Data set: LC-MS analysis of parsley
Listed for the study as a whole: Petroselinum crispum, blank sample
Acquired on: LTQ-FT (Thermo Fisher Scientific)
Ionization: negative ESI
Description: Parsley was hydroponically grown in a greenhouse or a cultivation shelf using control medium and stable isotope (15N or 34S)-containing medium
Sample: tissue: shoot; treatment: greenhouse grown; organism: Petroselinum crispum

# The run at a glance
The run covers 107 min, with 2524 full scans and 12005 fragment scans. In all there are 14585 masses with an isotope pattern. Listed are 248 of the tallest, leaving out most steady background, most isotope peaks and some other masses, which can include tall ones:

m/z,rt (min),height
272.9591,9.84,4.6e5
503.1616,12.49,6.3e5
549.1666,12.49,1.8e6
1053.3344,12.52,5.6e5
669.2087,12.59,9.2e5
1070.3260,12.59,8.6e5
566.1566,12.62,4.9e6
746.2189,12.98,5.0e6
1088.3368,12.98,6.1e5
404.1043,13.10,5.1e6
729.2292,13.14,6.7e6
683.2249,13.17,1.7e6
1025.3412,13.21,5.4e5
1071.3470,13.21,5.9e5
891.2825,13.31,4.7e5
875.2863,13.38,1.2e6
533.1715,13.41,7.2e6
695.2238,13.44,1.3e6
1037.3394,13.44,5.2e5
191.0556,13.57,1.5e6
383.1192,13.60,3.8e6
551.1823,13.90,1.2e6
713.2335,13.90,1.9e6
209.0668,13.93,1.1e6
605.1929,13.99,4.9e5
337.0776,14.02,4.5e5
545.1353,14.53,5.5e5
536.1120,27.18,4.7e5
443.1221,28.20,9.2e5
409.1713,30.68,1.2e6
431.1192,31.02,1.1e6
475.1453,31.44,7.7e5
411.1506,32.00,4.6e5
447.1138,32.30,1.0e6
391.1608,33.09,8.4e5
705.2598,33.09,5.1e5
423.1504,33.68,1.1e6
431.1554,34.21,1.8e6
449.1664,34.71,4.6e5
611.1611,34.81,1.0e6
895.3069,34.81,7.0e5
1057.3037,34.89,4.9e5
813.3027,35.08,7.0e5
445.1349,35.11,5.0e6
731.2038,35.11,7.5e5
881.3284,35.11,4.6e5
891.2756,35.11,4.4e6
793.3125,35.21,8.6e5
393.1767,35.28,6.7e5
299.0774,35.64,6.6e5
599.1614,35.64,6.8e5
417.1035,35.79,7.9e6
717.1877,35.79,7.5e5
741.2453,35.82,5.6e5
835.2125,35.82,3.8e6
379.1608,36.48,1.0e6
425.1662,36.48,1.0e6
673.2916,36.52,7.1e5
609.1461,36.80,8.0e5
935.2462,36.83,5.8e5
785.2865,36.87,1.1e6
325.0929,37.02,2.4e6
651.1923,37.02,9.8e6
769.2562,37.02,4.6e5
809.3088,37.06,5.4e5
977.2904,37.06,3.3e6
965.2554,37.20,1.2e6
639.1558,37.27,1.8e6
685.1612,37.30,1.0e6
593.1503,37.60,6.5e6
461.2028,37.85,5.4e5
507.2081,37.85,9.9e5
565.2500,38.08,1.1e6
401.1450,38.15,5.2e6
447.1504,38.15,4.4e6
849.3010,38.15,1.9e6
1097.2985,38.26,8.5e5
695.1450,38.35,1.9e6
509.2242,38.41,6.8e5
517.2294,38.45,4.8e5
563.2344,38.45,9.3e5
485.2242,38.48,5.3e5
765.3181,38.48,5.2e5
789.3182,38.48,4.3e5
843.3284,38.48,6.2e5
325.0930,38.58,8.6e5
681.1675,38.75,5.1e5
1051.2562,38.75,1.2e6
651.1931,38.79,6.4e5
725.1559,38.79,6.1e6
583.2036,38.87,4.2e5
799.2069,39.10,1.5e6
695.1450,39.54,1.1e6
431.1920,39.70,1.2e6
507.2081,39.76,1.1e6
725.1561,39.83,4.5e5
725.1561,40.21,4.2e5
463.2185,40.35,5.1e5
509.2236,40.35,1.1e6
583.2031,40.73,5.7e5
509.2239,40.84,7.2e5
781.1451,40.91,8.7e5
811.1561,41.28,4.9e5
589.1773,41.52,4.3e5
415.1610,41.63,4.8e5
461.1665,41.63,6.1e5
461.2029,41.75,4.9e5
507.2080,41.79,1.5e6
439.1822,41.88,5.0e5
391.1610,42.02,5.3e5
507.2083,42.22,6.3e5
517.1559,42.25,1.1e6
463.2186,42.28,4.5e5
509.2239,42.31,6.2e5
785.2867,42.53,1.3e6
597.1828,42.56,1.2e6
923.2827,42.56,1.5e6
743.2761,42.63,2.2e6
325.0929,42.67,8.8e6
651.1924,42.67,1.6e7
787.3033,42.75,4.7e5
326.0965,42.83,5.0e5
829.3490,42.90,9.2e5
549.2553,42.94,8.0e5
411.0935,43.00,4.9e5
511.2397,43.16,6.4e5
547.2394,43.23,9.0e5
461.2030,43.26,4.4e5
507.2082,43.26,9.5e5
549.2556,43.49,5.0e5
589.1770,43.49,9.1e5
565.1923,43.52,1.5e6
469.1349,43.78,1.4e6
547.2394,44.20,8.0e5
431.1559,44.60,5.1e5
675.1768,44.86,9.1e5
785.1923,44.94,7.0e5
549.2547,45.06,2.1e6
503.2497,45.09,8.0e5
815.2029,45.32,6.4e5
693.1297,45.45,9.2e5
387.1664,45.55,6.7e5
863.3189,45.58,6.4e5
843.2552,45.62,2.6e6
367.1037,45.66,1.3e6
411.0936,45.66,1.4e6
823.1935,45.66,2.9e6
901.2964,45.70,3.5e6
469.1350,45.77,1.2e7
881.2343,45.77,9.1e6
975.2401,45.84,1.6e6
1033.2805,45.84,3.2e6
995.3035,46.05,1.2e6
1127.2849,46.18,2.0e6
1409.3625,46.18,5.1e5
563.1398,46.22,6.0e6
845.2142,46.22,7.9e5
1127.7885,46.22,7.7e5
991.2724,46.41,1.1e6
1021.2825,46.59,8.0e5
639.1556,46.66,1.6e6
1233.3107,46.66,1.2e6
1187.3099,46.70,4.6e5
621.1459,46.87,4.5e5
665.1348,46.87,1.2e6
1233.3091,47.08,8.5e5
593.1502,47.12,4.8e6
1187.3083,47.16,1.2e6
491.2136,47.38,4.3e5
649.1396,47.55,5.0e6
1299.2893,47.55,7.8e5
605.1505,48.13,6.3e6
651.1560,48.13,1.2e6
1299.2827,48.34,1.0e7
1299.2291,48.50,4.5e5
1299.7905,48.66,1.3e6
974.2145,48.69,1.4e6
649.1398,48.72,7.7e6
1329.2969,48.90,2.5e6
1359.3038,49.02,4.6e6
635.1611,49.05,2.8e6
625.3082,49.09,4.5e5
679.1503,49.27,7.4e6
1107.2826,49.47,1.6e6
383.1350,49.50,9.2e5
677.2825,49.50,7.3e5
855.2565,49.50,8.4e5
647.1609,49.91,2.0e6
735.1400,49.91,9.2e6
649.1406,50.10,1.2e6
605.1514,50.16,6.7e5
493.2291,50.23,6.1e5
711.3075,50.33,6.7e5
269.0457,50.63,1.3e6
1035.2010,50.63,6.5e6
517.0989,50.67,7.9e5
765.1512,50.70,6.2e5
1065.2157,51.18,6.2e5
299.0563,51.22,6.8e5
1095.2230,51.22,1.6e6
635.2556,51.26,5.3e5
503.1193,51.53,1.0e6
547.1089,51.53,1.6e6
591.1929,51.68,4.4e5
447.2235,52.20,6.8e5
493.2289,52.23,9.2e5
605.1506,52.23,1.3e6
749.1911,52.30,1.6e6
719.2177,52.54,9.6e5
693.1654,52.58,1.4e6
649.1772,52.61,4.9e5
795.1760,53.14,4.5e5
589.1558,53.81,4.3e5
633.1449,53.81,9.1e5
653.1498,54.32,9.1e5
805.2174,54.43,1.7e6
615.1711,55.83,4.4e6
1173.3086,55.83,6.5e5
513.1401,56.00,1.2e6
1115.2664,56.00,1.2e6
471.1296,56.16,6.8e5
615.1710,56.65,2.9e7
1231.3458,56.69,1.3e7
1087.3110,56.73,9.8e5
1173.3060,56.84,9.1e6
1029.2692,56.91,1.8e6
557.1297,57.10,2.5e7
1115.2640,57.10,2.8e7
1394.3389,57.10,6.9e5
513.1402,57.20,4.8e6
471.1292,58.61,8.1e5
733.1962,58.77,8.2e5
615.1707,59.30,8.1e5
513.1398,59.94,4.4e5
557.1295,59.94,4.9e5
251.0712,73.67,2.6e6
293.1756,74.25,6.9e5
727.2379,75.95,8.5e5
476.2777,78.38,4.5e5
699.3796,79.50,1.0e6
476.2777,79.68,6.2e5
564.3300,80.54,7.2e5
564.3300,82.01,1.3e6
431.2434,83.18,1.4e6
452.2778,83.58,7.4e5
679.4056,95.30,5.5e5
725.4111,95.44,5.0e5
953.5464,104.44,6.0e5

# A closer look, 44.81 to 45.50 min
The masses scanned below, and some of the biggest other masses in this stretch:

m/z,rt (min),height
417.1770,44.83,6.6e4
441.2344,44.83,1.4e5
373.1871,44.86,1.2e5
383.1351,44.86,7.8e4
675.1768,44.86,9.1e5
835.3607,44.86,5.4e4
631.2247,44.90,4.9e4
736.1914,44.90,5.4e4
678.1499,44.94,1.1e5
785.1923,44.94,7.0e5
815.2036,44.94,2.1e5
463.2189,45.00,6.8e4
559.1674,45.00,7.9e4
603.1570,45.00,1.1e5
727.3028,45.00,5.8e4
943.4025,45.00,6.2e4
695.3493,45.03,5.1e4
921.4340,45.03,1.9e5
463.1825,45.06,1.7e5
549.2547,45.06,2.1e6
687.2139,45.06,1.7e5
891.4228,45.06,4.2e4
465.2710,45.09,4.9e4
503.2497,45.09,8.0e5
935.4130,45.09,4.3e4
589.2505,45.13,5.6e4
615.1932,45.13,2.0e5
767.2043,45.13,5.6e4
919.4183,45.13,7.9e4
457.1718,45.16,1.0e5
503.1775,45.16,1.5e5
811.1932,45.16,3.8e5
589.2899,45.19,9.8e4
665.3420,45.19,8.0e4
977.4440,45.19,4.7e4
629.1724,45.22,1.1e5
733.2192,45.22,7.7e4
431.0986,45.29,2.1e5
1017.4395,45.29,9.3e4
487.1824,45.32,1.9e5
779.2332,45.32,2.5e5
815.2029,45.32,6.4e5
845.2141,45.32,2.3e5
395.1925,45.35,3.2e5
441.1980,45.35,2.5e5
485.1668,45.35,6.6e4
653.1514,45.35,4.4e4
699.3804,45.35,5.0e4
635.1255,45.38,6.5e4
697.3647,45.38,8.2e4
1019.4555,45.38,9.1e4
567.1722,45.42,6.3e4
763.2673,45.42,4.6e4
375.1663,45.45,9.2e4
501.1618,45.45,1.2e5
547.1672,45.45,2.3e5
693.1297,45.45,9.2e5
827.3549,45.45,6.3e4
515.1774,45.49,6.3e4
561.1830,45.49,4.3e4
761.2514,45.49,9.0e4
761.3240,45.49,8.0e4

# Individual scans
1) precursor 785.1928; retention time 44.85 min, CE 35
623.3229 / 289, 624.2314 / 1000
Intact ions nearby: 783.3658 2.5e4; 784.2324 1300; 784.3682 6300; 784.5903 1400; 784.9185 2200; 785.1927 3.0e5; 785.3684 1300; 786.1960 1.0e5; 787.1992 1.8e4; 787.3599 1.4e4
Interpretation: The ion is C37H37O19-. This scan alone may not settle the call. Some main peaks are unassigned, so the spectrum may be mixed.

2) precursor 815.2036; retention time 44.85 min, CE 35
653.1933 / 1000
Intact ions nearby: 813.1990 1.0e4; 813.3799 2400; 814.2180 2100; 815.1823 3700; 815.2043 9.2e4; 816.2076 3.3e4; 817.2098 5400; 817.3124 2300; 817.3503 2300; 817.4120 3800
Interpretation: Ion formula probably C38H39O20-. This scan alone may not settle the call.

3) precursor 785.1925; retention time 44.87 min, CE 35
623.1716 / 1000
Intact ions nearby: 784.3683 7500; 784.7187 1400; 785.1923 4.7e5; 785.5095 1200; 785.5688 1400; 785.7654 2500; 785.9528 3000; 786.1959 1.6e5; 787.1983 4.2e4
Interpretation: Ion formula probably C37H37O19-. This scan alone may not settle the call.

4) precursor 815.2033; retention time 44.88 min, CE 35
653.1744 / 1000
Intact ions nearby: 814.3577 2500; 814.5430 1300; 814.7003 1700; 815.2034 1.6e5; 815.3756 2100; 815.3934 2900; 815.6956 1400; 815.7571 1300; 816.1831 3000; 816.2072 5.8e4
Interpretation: Ion formula probably C38H39O20-. This scan alone may not settle the call.
Peak formulas, by exact mass: 653.1744 C29H33O17-

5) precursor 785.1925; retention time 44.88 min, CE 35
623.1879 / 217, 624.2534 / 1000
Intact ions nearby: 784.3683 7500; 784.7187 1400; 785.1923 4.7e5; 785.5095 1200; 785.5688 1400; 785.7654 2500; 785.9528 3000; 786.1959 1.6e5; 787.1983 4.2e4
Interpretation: Ion formula probably C37H37O19-. This scan alone may not settle the call. Some main peaks are unassigned, so the spectrum may be mixed.

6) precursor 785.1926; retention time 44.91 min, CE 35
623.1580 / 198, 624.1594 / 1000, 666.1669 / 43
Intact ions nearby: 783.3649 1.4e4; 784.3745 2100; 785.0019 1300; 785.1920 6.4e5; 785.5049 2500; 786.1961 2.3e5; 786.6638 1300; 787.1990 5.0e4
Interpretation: The ion is C37H37O19-. This scan alone may not settle the call.

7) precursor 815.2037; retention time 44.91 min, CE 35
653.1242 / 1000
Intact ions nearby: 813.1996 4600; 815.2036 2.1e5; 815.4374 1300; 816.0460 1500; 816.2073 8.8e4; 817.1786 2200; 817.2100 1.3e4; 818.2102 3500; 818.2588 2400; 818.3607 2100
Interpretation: Ion formula probably C38H39O20-. This scan alone may not settle the call.

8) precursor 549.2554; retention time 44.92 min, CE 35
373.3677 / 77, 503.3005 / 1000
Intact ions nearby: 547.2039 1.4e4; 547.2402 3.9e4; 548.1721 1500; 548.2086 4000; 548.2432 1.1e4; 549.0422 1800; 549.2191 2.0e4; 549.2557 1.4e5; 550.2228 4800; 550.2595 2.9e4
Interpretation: Ion formula probably C25H41O13-. This scan alone may not settle the call. Some main peaks are unassigned, so the spectrum may be mixed.

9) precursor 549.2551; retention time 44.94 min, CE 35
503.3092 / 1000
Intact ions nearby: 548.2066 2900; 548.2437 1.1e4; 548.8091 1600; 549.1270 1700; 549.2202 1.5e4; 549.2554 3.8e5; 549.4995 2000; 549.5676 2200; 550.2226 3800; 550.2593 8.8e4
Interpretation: Ion formula probably C25H41O13-. This scan alone may not settle the call. Some main peaks are unassigned, so the spectrum may be mixed.

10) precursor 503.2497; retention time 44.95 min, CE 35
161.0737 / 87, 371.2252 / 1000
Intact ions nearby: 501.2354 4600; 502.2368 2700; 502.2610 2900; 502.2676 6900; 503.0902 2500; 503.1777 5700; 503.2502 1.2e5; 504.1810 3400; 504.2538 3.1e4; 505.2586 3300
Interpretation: Ion formula probably C24H39O11-. Another ion of the same compound would help confirm this.

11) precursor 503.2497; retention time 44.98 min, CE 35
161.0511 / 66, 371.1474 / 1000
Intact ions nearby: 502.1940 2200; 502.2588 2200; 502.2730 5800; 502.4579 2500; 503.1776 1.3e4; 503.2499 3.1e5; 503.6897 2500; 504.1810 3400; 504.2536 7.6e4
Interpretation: Ion formula probably C24H39O11-. Another ion of the same compound would help confirm this.

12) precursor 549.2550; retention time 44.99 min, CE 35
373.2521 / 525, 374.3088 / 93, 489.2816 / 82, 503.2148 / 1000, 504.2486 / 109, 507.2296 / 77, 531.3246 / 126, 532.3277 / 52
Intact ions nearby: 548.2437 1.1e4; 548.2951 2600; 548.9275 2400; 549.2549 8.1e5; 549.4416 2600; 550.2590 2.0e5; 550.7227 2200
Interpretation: Ion formula probably C25H41O13-. This scan alone may not settle the call.
Peak formulas, by exact mass: 503.2148 C23H35O12- loss of C2H6O

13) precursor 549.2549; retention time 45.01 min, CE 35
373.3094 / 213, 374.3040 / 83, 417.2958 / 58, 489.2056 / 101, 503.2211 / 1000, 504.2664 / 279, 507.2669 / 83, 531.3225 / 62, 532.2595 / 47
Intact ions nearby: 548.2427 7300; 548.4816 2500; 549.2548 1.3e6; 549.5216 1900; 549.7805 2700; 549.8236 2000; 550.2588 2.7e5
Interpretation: Ion formula probably C25H41O13-. This scan alone may not settle the call. Some main peaks are unassigned, so the spectrum may be mixed.

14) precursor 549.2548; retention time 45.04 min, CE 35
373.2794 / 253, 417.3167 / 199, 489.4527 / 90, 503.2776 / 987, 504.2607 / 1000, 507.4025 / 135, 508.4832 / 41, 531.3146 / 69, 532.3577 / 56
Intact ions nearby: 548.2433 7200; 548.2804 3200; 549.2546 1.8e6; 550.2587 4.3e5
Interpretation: Ion formula probably C25H41O13-. This scan alone may not settle the call. Some main peaks are unassigned, so the spectrum may be mixed.

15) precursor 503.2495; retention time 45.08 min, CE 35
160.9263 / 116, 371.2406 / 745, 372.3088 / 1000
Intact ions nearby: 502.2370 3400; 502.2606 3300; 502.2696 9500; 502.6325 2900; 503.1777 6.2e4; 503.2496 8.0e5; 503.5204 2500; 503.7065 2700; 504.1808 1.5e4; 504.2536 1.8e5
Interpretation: Ion formula probably C24H39O11-. Another ion of the same compound would help confirm this. Some main peaks are unassigned, so the spectrum may be mixed.

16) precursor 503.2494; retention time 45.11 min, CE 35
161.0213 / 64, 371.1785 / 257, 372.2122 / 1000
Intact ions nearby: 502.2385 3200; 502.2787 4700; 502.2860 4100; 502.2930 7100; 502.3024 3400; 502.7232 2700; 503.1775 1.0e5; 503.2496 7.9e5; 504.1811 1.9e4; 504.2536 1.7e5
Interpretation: Ion formula probably C24H39O11-. Another ion of the same compound would help confirm this.

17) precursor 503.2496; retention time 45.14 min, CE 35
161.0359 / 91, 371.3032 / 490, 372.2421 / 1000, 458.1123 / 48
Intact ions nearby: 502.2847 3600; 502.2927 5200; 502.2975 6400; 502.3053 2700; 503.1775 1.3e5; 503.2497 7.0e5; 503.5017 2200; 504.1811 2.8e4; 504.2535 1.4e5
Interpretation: Ion formula probably C24H39O11-. Another ion of the same compound would help confirm this. Some main peaks are unassigned, so the spectrum may be mixed.

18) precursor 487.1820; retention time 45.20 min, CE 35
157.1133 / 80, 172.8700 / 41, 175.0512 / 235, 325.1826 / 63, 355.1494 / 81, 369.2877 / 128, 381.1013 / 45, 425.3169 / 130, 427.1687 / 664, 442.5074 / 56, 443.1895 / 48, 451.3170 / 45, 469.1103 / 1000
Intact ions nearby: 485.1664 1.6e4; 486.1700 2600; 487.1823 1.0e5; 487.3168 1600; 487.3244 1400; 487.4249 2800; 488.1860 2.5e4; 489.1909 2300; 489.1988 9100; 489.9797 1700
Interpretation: Ion formula probably C22H31O12-. Some main peaks are unassigned, so the spectrum may be mixed.

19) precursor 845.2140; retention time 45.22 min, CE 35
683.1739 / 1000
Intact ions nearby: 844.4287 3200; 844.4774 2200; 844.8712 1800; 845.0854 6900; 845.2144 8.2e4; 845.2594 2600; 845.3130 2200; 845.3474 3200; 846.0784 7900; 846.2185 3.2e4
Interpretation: Ion formula probably C39H41O21-.

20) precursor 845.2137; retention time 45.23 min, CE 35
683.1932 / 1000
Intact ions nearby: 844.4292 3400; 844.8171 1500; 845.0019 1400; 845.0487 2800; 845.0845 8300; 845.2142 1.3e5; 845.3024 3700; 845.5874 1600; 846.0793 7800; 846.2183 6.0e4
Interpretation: The ion is C39H41O21-. This scan alone may not settle the call.

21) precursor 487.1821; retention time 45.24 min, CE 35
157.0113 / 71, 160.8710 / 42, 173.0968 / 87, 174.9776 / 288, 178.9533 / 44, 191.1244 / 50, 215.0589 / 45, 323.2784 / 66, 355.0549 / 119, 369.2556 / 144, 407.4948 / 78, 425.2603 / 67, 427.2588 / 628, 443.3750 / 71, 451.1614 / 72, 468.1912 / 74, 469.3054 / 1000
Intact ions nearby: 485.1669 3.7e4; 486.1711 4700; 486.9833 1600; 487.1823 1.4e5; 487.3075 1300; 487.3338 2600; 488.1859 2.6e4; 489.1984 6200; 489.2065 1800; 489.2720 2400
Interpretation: Ion formula probably C22H31O12-. Some main peaks are unassigned, so the spectrum may be mixed.

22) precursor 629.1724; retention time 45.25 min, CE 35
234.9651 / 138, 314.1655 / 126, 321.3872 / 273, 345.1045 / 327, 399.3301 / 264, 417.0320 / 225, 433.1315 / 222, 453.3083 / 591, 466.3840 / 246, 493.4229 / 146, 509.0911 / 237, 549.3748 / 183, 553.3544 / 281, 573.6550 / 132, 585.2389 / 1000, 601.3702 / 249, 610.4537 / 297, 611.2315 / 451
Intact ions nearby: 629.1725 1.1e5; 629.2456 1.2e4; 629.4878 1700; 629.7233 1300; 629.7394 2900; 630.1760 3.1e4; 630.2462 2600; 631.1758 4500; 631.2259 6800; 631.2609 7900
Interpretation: Ion formula probably C27H33O17-. Some main peaks are unassigned, so the spectrum may be mixed.

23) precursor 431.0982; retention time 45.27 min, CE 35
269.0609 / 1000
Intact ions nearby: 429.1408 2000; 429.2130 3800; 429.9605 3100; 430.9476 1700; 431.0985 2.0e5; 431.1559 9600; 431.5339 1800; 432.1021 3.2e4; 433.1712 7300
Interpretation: Ion formula probably C21H19O10-.

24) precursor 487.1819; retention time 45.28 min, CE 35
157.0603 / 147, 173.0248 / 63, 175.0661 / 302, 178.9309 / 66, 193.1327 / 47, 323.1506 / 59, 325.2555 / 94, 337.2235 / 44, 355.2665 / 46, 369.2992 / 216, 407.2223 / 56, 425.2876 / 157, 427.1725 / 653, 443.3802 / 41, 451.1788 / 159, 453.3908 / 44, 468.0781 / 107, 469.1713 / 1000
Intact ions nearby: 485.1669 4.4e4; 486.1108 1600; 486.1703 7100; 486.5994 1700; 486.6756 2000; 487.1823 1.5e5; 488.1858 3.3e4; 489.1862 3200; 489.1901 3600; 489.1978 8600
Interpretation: Ion formula probably C22H31O12-. Some main peaks are unassigned, so the spectrum may be mixed.

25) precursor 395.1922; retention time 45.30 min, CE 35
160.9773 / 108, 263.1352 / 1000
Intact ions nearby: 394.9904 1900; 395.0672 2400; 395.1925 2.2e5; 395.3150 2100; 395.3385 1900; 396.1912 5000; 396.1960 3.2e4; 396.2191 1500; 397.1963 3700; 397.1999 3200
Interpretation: Ion formula probably C17H31O10-. Another ion of the same compound would help confirm this.

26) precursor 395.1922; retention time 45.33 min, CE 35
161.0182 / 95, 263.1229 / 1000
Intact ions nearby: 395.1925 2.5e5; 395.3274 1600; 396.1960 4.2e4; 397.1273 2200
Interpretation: Ion formula probably C17H31O10-. Another ion of the same compound would help confirm this. Some main peaks are unassigned, so the spectrum may be mixed.

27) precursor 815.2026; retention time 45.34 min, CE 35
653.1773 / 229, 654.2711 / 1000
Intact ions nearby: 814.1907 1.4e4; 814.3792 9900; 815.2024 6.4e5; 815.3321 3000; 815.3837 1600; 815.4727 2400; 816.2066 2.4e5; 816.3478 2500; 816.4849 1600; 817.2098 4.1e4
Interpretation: Ion formula probably C38H39O20-. This scan alone may not settle the call. Some main peaks are unassigned, so the spectrum may be mixed.

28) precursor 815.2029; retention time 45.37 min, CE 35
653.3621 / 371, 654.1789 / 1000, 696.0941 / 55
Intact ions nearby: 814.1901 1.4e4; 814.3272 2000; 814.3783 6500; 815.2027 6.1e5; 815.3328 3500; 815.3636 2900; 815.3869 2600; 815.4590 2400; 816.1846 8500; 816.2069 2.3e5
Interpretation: Ion formula probably C38H39O20-.
Peak formulas, by exact mass: 654.1789 C29H34O17-•

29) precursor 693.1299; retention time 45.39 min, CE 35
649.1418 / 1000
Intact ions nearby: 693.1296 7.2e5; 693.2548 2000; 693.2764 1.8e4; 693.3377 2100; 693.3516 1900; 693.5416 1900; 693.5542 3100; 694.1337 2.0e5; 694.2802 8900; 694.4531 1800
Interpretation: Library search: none. Candidate ion formulas, none certain: C30H29O19-, score 0.82. Top candidate: [M-H]- of C30H30O19. Neutral losses: CO2 to 649.1418.

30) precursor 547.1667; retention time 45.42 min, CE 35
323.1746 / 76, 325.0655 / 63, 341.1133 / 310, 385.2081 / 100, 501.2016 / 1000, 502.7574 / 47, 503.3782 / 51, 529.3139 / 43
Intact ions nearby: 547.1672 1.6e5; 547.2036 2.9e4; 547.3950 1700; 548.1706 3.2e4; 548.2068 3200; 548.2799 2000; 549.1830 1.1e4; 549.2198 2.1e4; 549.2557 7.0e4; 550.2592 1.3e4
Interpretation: Ion formula probably C23H31O15-. This scan alone may not settle the call. Some main peaks are unassigned, so the spectrum may be mixed.

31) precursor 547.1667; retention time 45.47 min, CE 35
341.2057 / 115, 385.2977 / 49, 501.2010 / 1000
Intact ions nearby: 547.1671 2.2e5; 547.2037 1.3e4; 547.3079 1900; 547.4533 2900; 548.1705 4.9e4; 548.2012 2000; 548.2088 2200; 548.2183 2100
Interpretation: Ion formula probably C23H31O15-. This scan alone may not settle the call. Some main peaks are unassigned, so the spectrum may be mixed.

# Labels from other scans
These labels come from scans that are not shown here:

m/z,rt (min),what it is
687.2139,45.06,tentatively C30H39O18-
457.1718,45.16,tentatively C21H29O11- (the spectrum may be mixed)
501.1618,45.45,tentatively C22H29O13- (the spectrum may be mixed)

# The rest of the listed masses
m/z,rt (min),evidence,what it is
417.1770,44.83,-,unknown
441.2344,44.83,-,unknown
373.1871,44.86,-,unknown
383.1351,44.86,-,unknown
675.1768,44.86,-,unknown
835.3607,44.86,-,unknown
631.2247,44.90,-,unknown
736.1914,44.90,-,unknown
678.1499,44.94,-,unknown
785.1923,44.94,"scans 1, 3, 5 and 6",probably C37H37O19- (the spectrum may be mixed)
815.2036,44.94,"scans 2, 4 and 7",tentatively C38H39O20-
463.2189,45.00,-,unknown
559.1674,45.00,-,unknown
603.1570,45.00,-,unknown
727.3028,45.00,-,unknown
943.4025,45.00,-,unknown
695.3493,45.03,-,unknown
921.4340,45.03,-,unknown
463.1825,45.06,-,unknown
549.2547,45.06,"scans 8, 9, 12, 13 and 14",tentatively C25H41O13- (the spectrum may be mixed)
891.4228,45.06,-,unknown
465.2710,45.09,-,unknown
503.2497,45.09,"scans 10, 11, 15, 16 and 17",tentatively C24H39O11-
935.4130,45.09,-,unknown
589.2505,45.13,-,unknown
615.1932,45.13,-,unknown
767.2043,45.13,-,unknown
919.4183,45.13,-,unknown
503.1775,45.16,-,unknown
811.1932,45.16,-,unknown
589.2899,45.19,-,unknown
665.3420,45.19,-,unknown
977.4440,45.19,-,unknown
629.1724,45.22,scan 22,tentatively C27H33O17- (the spectrum may be mixed)
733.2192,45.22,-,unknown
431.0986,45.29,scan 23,tentatively C21H19O10-
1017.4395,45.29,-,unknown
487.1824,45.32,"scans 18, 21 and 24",tentatively C22H31O12- (the spectrum may be mixed)
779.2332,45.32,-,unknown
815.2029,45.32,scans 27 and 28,tentatively C38H39O20- (the spectrum may be mixed)
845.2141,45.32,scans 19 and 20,tentatively C39H41O21-
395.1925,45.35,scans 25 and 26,tentatively C17H31O10-
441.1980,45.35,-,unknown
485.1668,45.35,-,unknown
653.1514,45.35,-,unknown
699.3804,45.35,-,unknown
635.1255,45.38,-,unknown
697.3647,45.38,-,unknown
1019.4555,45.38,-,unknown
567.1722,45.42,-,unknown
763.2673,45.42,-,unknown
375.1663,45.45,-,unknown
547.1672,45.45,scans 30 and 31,tentatively C23H31O15- (the spectrum may be mixed)
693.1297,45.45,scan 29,unknown
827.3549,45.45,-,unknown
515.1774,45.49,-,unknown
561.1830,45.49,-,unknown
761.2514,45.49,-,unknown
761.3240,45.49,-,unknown